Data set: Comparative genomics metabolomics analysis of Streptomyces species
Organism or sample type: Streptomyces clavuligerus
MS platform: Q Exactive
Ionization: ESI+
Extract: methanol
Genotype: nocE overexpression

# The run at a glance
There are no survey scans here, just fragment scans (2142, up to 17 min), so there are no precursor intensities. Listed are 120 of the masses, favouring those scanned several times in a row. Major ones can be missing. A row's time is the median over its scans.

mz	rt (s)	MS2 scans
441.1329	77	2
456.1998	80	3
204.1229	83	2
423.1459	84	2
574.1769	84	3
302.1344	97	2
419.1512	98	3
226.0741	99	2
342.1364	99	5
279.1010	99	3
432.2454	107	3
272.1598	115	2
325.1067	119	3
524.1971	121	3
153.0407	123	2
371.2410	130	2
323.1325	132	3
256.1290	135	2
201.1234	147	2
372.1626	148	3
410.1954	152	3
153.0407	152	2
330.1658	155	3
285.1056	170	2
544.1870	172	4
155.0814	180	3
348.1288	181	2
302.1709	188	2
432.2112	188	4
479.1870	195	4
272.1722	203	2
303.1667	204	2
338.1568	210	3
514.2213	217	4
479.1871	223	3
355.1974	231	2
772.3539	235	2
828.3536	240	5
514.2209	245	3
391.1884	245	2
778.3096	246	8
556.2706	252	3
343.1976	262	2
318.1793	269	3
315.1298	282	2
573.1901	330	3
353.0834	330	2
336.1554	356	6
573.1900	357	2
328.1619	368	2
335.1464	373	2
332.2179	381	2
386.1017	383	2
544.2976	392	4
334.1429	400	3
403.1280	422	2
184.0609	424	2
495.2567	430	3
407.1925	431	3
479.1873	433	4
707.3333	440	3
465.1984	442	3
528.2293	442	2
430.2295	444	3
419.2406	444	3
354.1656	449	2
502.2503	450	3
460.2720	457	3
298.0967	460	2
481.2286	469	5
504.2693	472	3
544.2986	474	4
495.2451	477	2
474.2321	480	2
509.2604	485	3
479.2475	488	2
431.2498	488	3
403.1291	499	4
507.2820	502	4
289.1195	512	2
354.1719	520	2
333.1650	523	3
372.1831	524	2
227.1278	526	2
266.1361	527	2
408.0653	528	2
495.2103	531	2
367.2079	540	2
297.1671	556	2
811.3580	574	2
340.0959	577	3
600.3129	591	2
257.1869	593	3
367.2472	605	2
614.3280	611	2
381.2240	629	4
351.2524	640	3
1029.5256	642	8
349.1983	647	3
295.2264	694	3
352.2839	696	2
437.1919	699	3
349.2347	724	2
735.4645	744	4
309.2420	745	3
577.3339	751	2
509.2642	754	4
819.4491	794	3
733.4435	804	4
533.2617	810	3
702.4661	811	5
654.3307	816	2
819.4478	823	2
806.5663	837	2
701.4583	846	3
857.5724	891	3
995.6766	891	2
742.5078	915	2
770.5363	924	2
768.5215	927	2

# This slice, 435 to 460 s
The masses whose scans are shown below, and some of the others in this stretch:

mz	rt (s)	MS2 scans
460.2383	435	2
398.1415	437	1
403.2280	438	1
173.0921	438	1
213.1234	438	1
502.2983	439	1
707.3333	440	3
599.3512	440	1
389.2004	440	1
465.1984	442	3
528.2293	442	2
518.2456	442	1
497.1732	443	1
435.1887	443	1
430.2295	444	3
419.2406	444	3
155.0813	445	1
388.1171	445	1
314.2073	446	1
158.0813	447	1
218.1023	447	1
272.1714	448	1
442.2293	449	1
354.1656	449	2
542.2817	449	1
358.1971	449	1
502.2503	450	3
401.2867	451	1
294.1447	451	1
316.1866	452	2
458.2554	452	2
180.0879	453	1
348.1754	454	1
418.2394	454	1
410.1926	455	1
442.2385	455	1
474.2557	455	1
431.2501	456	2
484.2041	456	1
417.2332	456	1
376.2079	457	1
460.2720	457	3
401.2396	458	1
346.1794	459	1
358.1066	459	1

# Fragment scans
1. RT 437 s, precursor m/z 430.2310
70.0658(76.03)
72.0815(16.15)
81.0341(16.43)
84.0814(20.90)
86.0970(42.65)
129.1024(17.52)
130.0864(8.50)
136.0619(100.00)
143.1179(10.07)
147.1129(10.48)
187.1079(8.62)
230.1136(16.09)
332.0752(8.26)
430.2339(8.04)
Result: Low-mass fragments fit 147.1129 C6H15N2O2+, 143.1179 C7H15N2O+, 136.0619 C5H6N5+, 130.0864 C6H12NO2+, 129.1024 C6H13N2O+, 86.0970 C5H12N+, 84.0814 C5H10N+, 81.0341 C5H5O+, 72.0815 C4H10N+.

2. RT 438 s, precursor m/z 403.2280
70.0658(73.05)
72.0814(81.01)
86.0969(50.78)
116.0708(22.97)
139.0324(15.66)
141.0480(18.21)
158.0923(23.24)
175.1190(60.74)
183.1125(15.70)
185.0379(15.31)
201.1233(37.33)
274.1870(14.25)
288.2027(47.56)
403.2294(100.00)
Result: Losses from the precursor: C5H7NO3 to 274.1870. Low-mass fragments fit 158.0923 C6H12N3O2+, 116.0708 C5H10NO2+, 86.0969 C5H12N+, 72.0814 C4H10N+, 70.0658 C4H8N+.

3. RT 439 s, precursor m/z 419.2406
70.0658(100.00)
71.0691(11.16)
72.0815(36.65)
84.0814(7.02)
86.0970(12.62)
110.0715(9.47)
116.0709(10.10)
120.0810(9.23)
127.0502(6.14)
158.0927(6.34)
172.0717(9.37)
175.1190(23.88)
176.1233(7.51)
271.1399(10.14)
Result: Low-mass fragments fit 172.0717 C6H10N3O3+, 158.0927 C6H12N3O2+, 127.0502 C5H7N2O2+, 120.0810 C8H10N+, 116.0709 C5H10NO2+, 110.0715 C5H8N3+, 86.0970 C5H12N+, 84.0814 C5H10N+, 72.0815 C4H10N+.

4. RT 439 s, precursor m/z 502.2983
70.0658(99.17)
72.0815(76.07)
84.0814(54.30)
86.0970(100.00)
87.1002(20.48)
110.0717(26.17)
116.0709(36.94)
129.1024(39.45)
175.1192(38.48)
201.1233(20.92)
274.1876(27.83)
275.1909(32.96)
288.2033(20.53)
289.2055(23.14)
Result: Low-mass fragments fit 129.1024 C6H13N2O+, 116.0709 C5H10NO2+, 110.0717 C5H8N3+, 86.0970 C5H12N+, 84.0814 C5H10N+, 72.0815 C4H10N+.

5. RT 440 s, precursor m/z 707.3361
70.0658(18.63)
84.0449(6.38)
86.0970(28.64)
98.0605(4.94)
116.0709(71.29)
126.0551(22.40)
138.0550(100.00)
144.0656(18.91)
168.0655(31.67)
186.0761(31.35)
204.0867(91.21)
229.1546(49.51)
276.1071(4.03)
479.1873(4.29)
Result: Ion C30H51N4O15+, likely [M+H]+ of C30H50N4O15; structure open.
Peak formulas, by exact mass:
- m/z 70.0658 C4H8N+
- m/z 84.0449 C4H6NO+
- m/z 86.0970 C5H12N+
- m/z 98.0605 C5H8NO+
- m/z 116.0709 C5H10NO2+
- m/z 126.0551 C6H8NO2+
- m/z 138.0550 C7H8NO2+
- m/z 144.0656 C6H10NO3+
- m/z 168.0655 C8H10NO3+
- m/z 186.0761 C8H12NO4+
- m/z 204.0867 C8H14NO5+
- m/z 229.1546 C11H21N2O3+
- m/z 479.1873 C19H31N2O12+

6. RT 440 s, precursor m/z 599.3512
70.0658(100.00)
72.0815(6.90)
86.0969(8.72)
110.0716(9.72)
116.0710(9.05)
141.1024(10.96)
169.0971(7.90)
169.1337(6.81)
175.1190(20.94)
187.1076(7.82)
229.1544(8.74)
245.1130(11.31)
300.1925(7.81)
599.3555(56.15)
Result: Candidate ion formulas, none certain: C26H47N8O8+ 0.17. Low-mass fragments fit 169.1337 C9H17N2O+, 169.0971 C8H13N2O2+, 141.1024 C7H13N2O+, 116.0710 C5H10NO2+, 110.0716 C5H8N3+, 86.0969 C5H12N+, 72.0815 C4H10N+, 70.0658 C4H8N+.

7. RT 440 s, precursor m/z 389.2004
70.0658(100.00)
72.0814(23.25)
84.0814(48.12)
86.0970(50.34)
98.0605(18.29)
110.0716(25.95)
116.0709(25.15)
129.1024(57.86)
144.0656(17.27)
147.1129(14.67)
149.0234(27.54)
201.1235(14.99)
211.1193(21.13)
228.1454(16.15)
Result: Low-mass fragments fit 147.1129 C6H15N2O2+, 144.0656 C6H10NO3+, 129.1024 C6H13N2O+, 116.0709 C5H10NO2+, 110.0716 C5H8N3+, 98.0605 C5H8NO+, 86.0970 C5H12N+, 84.0814 C5H10N+, 72.0814 C4H10N+, 70.0658 C4H8N+.

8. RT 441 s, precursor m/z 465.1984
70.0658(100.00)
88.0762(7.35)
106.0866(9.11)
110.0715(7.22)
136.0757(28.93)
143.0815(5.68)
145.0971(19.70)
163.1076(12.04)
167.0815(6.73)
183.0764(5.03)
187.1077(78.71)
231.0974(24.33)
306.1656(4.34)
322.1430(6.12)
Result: Tentative composition C21H29N4O8+. The call may need more than this one scan.
Peak formulas, by exact mass:
- m/z 70.0658 C4H8N+
- m/z 88.0762 C4H10NO+
- m/z 106.0866 C4H12NO2+
- m/z 110.0715 C5H8N3+
- m/z 136.0757 C8H10NO+
- m/z 143.0815 C6H11N2O2+
- m/z 145.0971 C6H13N2O2+
- m/z 163.1076 C6H15N2O3+
- m/z 167.0815 C8H11N2O2+
- m/z 183.0764 C8H11N2O3+
- m/z 187.1077 C8H15N2O3+
- m/z 231.0974 C9H15N2O5+
- m/z 306.1656 C12H24N3O6+ loss of C9H5NO2

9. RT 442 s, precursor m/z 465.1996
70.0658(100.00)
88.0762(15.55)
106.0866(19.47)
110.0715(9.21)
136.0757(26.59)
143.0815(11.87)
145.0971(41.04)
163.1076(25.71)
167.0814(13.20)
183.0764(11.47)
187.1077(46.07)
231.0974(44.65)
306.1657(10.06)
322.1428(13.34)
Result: Tentative composition C21H29N4O8+. The call may need more than this one scan.
Peak formulas, by exact mass:
- m/z 70.0658 C4H8N+
- m/z 88.0762 C4H10NO+
- m/z 106.0866 C4H12NO2+
- m/z 110.0715 C5H8N3+
- m/z 136.0757 C8H10NO+
- m/z 143.0815 C6H11N2O2+
- m/z 145.0971 C6H13N2O2+
- m/z 163.1076 C6H15N2O3+
- m/z 167.0814 C8H11N2O2+
- m/z 183.0764 C8H11N2O3+
- m/z 187.1077 C8H15N2O3+
- m/z 231.0974 C9H15N2O5+
- m/z 306.1657 C12H24N3O6+ loss of C9H5NO2

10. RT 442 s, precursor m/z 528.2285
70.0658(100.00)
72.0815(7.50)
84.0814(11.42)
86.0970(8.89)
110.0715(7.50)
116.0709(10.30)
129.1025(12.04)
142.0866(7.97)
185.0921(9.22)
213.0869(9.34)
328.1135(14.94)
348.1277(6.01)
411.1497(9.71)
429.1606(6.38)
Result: Ion C22H34N5O10+, likely [M+H]+ of C22H33N5O10; structure open.
Peak formulas, by exact mass:
- m/z 70.0658 C4H8N+
- m/z 72.0815 C4H10N+
- m/z 84.0814 C5H10N+
- m/z 86.0970 C5H12N+
- m/z 110.0715 C5H8N3+
- m/z 116.0709 C5H10NO2+
- m/z 129.1025 C6H13N2O+
- m/z 142.0866 C7H12NO2+
- m/z 185.0921 C8H13N2O3+
- m/z 213.0869 C9H13N2O4+
- m/z 328.1135 C13H18N3O7+

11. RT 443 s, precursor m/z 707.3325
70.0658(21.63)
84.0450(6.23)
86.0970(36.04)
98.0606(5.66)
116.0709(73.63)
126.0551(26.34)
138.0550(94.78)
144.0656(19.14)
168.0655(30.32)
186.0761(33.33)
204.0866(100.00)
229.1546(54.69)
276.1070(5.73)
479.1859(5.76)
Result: Ion C30H51N4O15+, likely [M+H]+ of C30H50N4O15; structure open.
Peak formulas, by exact mass:
- m/z 70.0658 C4H8N+
- m/z 84.0450 C4H6NO+
- m/z 86.0970 C5H12N+
- m/z 98.0606 C5H8NO+
- m/z 116.0709 C5H10NO2+
- m/z 126.0551 C6H8NO2+
- m/z 138.0550 C7H8NO2+
- m/z 144.0656 C6H10NO3+
- m/z 168.0655 C8H10NO3+
- m/z 186.0761 C8H12NO4+
- m/z 204.0866 C8H14NO5+
- m/z 229.1546 C11H21N2O3+

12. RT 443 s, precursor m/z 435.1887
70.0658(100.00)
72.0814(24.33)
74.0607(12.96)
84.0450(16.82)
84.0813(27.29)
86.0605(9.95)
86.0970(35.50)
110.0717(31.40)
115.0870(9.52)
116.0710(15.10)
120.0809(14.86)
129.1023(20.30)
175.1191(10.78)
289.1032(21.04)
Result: Low-mass fragments fit 129.1023 C6H13N2O+, 120.0809 C8H10N+, 116.0710 C5H10NO2+, 115.0870 C5H11N2O+, 110.0717 C5H8N3+, 86.0970 C5H12N+, 86.0605 C4H8NO+, 84.0813 C5H10N+, 84.0450 C4H6NO+, 74.0607 C3H8NO+, 72.0814 C4H10N+.

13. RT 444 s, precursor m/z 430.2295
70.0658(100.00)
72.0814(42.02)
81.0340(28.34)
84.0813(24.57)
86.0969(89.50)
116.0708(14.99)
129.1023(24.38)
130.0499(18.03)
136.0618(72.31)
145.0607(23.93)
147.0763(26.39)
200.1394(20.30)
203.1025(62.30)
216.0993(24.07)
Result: Candidate ion formulas, none certain: C18H32N5O7+ 0.21. Low-mass fragments fit 147.0763 C5H11N2O3+, 145.0607 C5H9N2O3+, 136.0618 C5H6N5+, 130.0499 C5H8NO3+, 129.1023 C6H13N2O+, 116.0708 C5H10NO2+, 86.0969 C5H12N+, 84.0813 C5H10N+, 81.0340 C5H5O+, 72.0814 C4H10N+, 70.0658 C4H8N+.

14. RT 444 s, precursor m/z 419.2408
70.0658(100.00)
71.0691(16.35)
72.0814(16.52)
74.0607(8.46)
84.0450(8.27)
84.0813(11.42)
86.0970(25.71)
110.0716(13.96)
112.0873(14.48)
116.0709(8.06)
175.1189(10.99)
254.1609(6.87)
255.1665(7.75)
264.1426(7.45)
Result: Low-mass fragments fit 116.0709 C5H10NO2+, 112.0873 C5H10N3+, 110.0716 C5H8N3+, 86.0970 C5H12N+, 84.0813 C5H10N+, 84.0450 C4H6NO+, 74.0607 C3H8NO+, 72.0814 C4H10N+, 70.0658 C4H8N+.

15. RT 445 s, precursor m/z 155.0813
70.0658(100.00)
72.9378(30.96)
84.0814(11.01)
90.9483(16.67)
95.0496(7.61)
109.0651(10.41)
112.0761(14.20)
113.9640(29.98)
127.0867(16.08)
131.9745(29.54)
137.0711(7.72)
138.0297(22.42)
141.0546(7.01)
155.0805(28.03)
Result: Ion C7H11N2O2+, likely [M+H]+ of C7H10N2O2; structure open.
Ranked candidates for C7H10N2O2 [M+H]+:
- Cyclo-prolylglycine, O=C1NCC(=O)N2CCCC12, p=17%
- 3-prop-2-enylpiperazine-2,5-dione, C=CCC1NC(=O)CNC1=O, p=5%
- not listed, p=78%
Peak formulas, by exact mass:
- m/z 70.0658 C4H8N+ loss of C3H3NO2
- m/z 84.0814 C5H10N+ loss of C2HNO2
- m/z 95.0496 C6H7O+ loss of CH4N2O
- m/z 112.0761 C6H10NO+ loss of HNCO
- m/z 127.0867 C6H11N2O+ loss of CO
- m/z 137.0711 C7H9N2O+ loss of H2O
- m/z 155.0805 precursor

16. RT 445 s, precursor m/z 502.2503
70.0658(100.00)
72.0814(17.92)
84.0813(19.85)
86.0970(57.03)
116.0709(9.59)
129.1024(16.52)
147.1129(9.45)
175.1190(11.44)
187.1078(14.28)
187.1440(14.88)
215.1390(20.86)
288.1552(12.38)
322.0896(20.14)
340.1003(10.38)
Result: Ion C21H36N5O9+, likely [M+H]+ of C21H35N5O9; structure open. This scan alone may not settle the call.
Peak formulas, by exact mass:
- m/z 70.0658 C4H8N+
- m/z 72.0814 C4H10N+
- m/z 84.0813 C5H10N+
- m/z 86.0970 C5H12N+
- m/z 116.0709 C5H10NO2+
- m/z 129.1024 C6H13N2O+
- m/z 147.1129 C6H15N2O2+
- m/z 175.1190 C6H15N4O2+
- m/z 187.1078 C8H15N2O3+
- m/z 187.1440 C9H19N2O2+
- m/z 215.1390 C10H19N2O3+
- m/z 288.1552 C12H22N3O5+
- m/z 322.0896 C10H16N3O9+ loss of C11H20N2

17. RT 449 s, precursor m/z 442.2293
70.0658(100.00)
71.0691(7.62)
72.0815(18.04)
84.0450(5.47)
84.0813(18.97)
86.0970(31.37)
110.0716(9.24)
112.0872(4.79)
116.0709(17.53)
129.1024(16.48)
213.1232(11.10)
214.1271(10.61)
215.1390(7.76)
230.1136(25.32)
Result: Tentative composition C19H32N5O7+. This ion alone may not settle the call.
Peak formulas, by exact mass:
- m/z 70.0658 C4H8N+
- m/z 72.0815 C4H10N+
- m/z 84.0450 C4H6NO+
- m/z 84.0813 C5H10N+
- m/z 86.0970 C5H12N+
- m/z 110.0716 C5H8N3+
- m/z 112.0872 C5H10N3+
- m/z 116.0709 C5H10NO2+
- m/z 129.1024 C6H13N2O+
- m/z 213.1232 C10H17N2O3+
- m/z 215.1390 C10H19N2O3+
- m/z 230.1136 C9H16N3O4+

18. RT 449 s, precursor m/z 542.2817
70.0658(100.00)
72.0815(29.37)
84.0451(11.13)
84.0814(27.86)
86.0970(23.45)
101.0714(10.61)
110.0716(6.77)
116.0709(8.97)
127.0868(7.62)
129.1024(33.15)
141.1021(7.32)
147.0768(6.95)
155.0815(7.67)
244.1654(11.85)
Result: Candidate ion formulas, none certain: C24H40N5O9+ 0.10. Low-mass fragments fit 155.0815 C7H11N2O2+, 147.0768 C5H11N2O3+, 141.1021 C7H13N2O+, 129.1024 C6H13N2O+, 127.0868 C6H11N2O+, 116.0709 C5H10NO2+, 110.0716 C5H8N3+, 101.0714 C4H9N2O+, 86.0970 C5H12N+, 84.0814 C5H10N+, 84.0451 C4H6NO+, 72.0815 C4H10N+, 70.0658 C4H8N+.

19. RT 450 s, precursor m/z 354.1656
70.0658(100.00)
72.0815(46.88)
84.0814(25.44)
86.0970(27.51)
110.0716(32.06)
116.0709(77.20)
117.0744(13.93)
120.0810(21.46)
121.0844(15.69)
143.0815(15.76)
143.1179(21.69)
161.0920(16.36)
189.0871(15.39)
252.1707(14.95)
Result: Ion C16H24N3O6+, likely [M+H]+ of C16H23N3O6; structure open.
Ranked candidates for C16H23N3O6 [M+H]+:
- Ser-Thr-Phe, CC(O)C(NC(=O)C(N)CO)C(=O)NC(Cc1ccccc1)C(=O)O, p=10%
- Thr-Ser-Phe, CC(O)C(N)C(=O)NC(CO)C(=O)NC(Cc1ccccc1)C(=O)O, p=3%
- not listed, p=87%
Peak formulas, by exact mass:
- m/z 70.0658 C4H8N+
- m/z 72.0815 C4H10N+
- m/z 84.0814 C5H10N+
- m/z 86.0970 C5H12N+
- m/z 110.0716 C5H8N3+
- m/z 116.0709 C5H10NO2+
- m/z 120.0810 C8H10N+
- m/z 143.0815 C6H11N2O2+
- m/z 143.1179 C7H15N2O+
- m/z 161.0920 C6H13N2O3+ loss of C10H11NO3
- m/z 189.0871 C7H13N2O4+ loss of C9H11NO2
- m/z 252.1707 C13H22N3O2+ loss of C3H2O4

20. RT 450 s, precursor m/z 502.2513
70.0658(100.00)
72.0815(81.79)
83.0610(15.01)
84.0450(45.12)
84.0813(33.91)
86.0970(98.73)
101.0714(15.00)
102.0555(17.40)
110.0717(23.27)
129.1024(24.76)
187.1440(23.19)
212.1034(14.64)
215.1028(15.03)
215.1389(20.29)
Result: Tentative composition C21H36N5O9+. This scan alone may not settle the call.
Peak formulas, by exact mass:
- m/z 70.0658 C4H8N+
- m/z 72.0815 C4H10N+
- m/z 83.0610 C4H7N2+
- m/z 84.0450 C4H6NO+
- m/z 84.0813 C5H10N+
- m/z 86.0970 C5H12N+
- m/z 101.0714 C4H9N2O+
- m/z 102.0555 C4H8NO2+
- m/z 110.0717 C5H8N3+
- m/z 129.1024 C6H13N2O+
- m/z 187.1440 C9H19N2O2+
- m/z 212.1034 C9H14N3O3+
- m/z 215.1028 C9H15N2O4+
- m/z 215.1389 C10H19N2O3+

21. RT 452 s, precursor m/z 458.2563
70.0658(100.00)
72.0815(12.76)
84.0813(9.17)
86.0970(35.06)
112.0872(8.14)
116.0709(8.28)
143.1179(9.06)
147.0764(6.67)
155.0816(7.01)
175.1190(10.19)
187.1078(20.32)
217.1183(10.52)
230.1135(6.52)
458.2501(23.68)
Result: Low-mass fragments fit 155.0816 C7H11N2O2+, 147.0764 C5H11N2O3+, 143.1179 C7H15N2O+, 116.0709 C5H10NO2+, 112.0872 C5H10N3+, 86.0970 C5H12N+, 84.0813 C5H10N+, 72.0815 C4H10N+.

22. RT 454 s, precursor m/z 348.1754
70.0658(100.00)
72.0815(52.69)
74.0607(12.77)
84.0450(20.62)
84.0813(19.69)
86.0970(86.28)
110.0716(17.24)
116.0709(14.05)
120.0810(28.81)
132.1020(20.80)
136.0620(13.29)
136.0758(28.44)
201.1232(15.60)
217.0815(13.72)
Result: Ion C14H26N3O7+, likely [M+H]+ of C14H25N3O7; structure open.
Ranked candidates for C14H25N3O7 [M+H]+:
- Thr-Asp-Leu, CC(C)CC(NC(=O)C(CC(=O)O)NC(=O)C(N)C(C)O)C(=O)O, p=8%
- Thr-Asp-Ile, CCC(C)C(NC(=O)C(CC(=O)O)NC(=O)C(N)C(C)O)C(=O)O, p=5%
- Ser-Glu-Leu, CC(C)CC(NC(=O)C(CCC(=O)O)NC(=O)C(N)CO)C(=O)O, p=5%
- not listed, p=82%
Peak formulas, by exact mass:
- m/z 70.0658 C4H8N+
- m/z 72.0815 C4H10N+
- m/z 74.0607 C3H8NO+
- m/z 84.0450 C4H6NO+
- m/z 84.0813 C5H10N+
- m/z 86.0970 C5H12N+
- m/z 110.0716 C5H8N3+
- m/z 116.0709 C5H10NO2+
- m/z 120.0810 C8H10N+
- m/z 132.1020 C6H14NO2+
- m/z 136.0758 C8H10NO+
- m/z 201.1232 C9H17N2O3+ loss of C5H9NO4
- m/z 217.0815 C8H13N2O5+ loss of C6H13NO2

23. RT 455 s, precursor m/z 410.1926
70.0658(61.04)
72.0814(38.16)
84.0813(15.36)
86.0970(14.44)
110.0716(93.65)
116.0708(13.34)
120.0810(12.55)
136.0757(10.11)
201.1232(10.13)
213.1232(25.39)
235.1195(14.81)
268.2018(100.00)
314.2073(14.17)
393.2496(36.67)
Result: Candidate ion formulas, none certain: C19H28N3O7+ 0.10. Low-mass fragments fit 136.0757 C8H10NO+, 120.0810 C8H10N+, 116.0708 C5H10NO2+, 110.0716 C5H8N3+, 86.0970 C5H12N+, 84.0813 C5H10N+, 72.0814 C4H10N+, 70.0658 C4H8N+.

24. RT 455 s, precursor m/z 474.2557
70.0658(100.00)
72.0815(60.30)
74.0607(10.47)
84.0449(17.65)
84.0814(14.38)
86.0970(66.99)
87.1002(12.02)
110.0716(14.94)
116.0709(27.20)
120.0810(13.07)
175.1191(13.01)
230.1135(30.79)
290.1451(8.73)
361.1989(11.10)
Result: Tentative composition C20H36N5O8+. This scan alone may not settle the call.
Peak formulas, by exact mass:
- m/z 70.0658 C4H8N+
- m/z 72.0815 C4H10N+
- m/z 74.0607 C3H8NO+
- m/z 84.0449 C4H6NO+
- m/z 84.0814 C5H10N+
- m/z 86.0970 C5H12N+
- m/z 110.0716 C5H8N3+
- m/z 116.0709 C5H10NO2+
- m/z 120.0810 C8H10N+
- m/z 175.1191 C6H15N4O2+
- m/z 230.1135 C9H16N3O4+
- m/z 361.1989 C16H29N2O7+ loss of C4H7N3O

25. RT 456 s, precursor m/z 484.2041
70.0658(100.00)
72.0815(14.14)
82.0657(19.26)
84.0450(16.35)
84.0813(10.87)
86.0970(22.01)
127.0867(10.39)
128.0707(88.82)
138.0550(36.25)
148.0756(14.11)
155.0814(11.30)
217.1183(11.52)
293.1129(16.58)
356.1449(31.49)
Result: Ion C20H30N5O9+, likely [M+H]+ of C20H29N5O9; structure open. This scan alone may not settle the call.
Ranked candidates for C20H29N5O9 [M+H]+:
- NC(=O)CCC(NC(=O)C(CCC(=O)O)NC(=O)C1CCC(=O)N1)C(=O)N1CCCC1C(=O)O (in silico), p=10%
- not listed, p=90%
Peak formulas, by exact mass:
- m/z 70.0658 C4H8N+
- m/z 72.0815 C4H10N+
- m/z 82.0657 C5H8N+
- m/z 84.0450 C4H6NO+
- m/z 84.0813 C5H10N+
- m/z 86.0970 C5H12N+
- m/z 127.0867 C6H11N2O+
- m/z 128.0707 C6H10NO2+
- m/z 138.0550 C7H8NO2+
- m/z 148.0756 C9H10NO+
- m/z 155.0814 C7H11N2O2+
- m/z 217.1183 C9H17N2O4+
- m/z 293.1129 C14H17N2O5+ loss of C6H13N3O4
- m/z 356.1449 C15H22N3O7+ loss of C5H8N2O2

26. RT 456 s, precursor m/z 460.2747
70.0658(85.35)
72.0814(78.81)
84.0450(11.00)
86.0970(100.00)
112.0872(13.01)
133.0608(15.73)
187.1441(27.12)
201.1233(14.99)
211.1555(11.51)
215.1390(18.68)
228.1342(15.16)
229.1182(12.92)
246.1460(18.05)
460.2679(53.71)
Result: Low-mass fragments fit 112.0872 C5H10N3+, 86.0970 C5H12N+, 84.0450 C4H6NO+, 72.0814 C4H10N+, 70.0658 C4H8N+.

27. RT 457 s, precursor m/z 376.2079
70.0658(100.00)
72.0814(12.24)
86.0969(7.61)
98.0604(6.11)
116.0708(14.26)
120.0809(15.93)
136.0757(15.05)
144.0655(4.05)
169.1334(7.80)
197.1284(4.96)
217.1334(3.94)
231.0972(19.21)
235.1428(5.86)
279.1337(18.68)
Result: Tentative composition C16H30N3O7+. This ion alone may not settle the call.
Peak formulas, by exact mass:
- m/z 70.0658 C4H8N+
- m/z 72.0814 C4H10N+
- m/z 86.0969 C5H12N+
- m/z 98.0604 C5H8NO+
- m/z 116.0708 C5H10NO2+
- m/z 120.0809 C8H10N+
- m/z 136.0757 C8H10NO+
- m/z 144.0655 C6H10NO3+
- m/z 169.1334 C9H17N2O+
- m/z 197.1284 C10H17N2O2+ loss of C6H13NO5
- m/z 231.0972 C9H15N2O5+ loss of C7H15NO2
- m/z 279.1337 C14H19N2O4+

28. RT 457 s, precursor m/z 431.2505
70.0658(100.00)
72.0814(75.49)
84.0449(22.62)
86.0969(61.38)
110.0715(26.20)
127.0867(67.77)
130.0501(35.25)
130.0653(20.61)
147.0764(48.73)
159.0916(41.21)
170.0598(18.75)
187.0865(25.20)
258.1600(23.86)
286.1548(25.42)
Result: Tentative composition C19H35N4O7+. This scan alone may not settle the call.
Peak formulas, by exact mass:
- m/z 70.0658 C4H8N+
- m/z 72.0814 C4H10N+
- m/z 84.0449 C4H6NO+
- m/z 86.0969 C5H12N+
- m/z 110.0715 C5H8N3+
- m/z 127.0867 C6H11N2O+
- m/z 130.0501 C5H8NO3+
- m/z 130.0653 C9H8N+
- m/z 147.0764 C5H11N2O3+
- m/z 159.0916 C10H11N2+
- m/z 170.0598 C11H8NO+
- m/z 187.0865 C11H11N2O+
- m/z 286.1548 C16H20N3O2+

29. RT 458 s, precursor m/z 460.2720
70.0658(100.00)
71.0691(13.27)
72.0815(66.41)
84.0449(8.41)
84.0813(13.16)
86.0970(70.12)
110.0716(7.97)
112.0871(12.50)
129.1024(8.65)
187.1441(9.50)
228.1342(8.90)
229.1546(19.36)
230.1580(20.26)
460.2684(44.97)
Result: Low-mass fragments fit 129.1024 C6H13N2O+, 112.0871 C5H10N3+, 110.0716 C5H8N3+, 86.0970 C5H12N+, 84.0813 C5H10N+, 84.0449 C4H6NO+, 72.0815 C4H10N+.

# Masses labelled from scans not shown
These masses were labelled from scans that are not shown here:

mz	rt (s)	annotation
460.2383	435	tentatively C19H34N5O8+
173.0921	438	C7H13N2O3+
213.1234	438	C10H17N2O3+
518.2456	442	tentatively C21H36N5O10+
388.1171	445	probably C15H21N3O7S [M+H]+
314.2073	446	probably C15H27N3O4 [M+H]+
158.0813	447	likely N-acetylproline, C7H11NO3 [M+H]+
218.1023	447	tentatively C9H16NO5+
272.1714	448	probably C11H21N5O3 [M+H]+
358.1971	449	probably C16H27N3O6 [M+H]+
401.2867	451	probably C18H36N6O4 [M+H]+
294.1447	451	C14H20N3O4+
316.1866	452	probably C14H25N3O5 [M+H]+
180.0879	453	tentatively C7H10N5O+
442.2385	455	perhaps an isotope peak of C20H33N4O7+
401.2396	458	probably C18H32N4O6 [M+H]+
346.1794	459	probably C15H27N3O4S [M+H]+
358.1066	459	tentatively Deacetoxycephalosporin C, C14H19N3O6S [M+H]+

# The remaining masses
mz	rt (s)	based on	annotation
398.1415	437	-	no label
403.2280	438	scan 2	no label
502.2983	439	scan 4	no label
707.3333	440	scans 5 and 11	probably C30H50N4O15 [M+H]+
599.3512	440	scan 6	no label
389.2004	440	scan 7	no label
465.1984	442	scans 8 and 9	tentatively C21H29N4O8+
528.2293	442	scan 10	probably C22H33N5O10 [M+H]+
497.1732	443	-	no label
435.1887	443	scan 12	no label
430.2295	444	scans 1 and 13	no label
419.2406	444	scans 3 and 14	no label
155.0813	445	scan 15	probably C7H10N2O2 [M+H]+
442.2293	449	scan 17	tentatively C19H32N5O7+
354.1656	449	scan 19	probably C16H23N3O6 [M+H]+
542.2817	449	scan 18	no label
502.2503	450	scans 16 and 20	probably C21H35N5O9 [M+H]+
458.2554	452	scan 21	no label
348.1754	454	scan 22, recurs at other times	probably C14H25N3O7 [M+H]+ (perhaps background, or a peak's tail)
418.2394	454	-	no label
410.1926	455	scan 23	no label
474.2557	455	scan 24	tentatively C20H36N5O8+
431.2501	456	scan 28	tentatively C19H35N4O7+
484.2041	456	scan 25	probably C20H29N5O9 [M+H]+
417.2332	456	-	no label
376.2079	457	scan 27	tentatively C16H30N3O7+
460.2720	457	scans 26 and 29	no label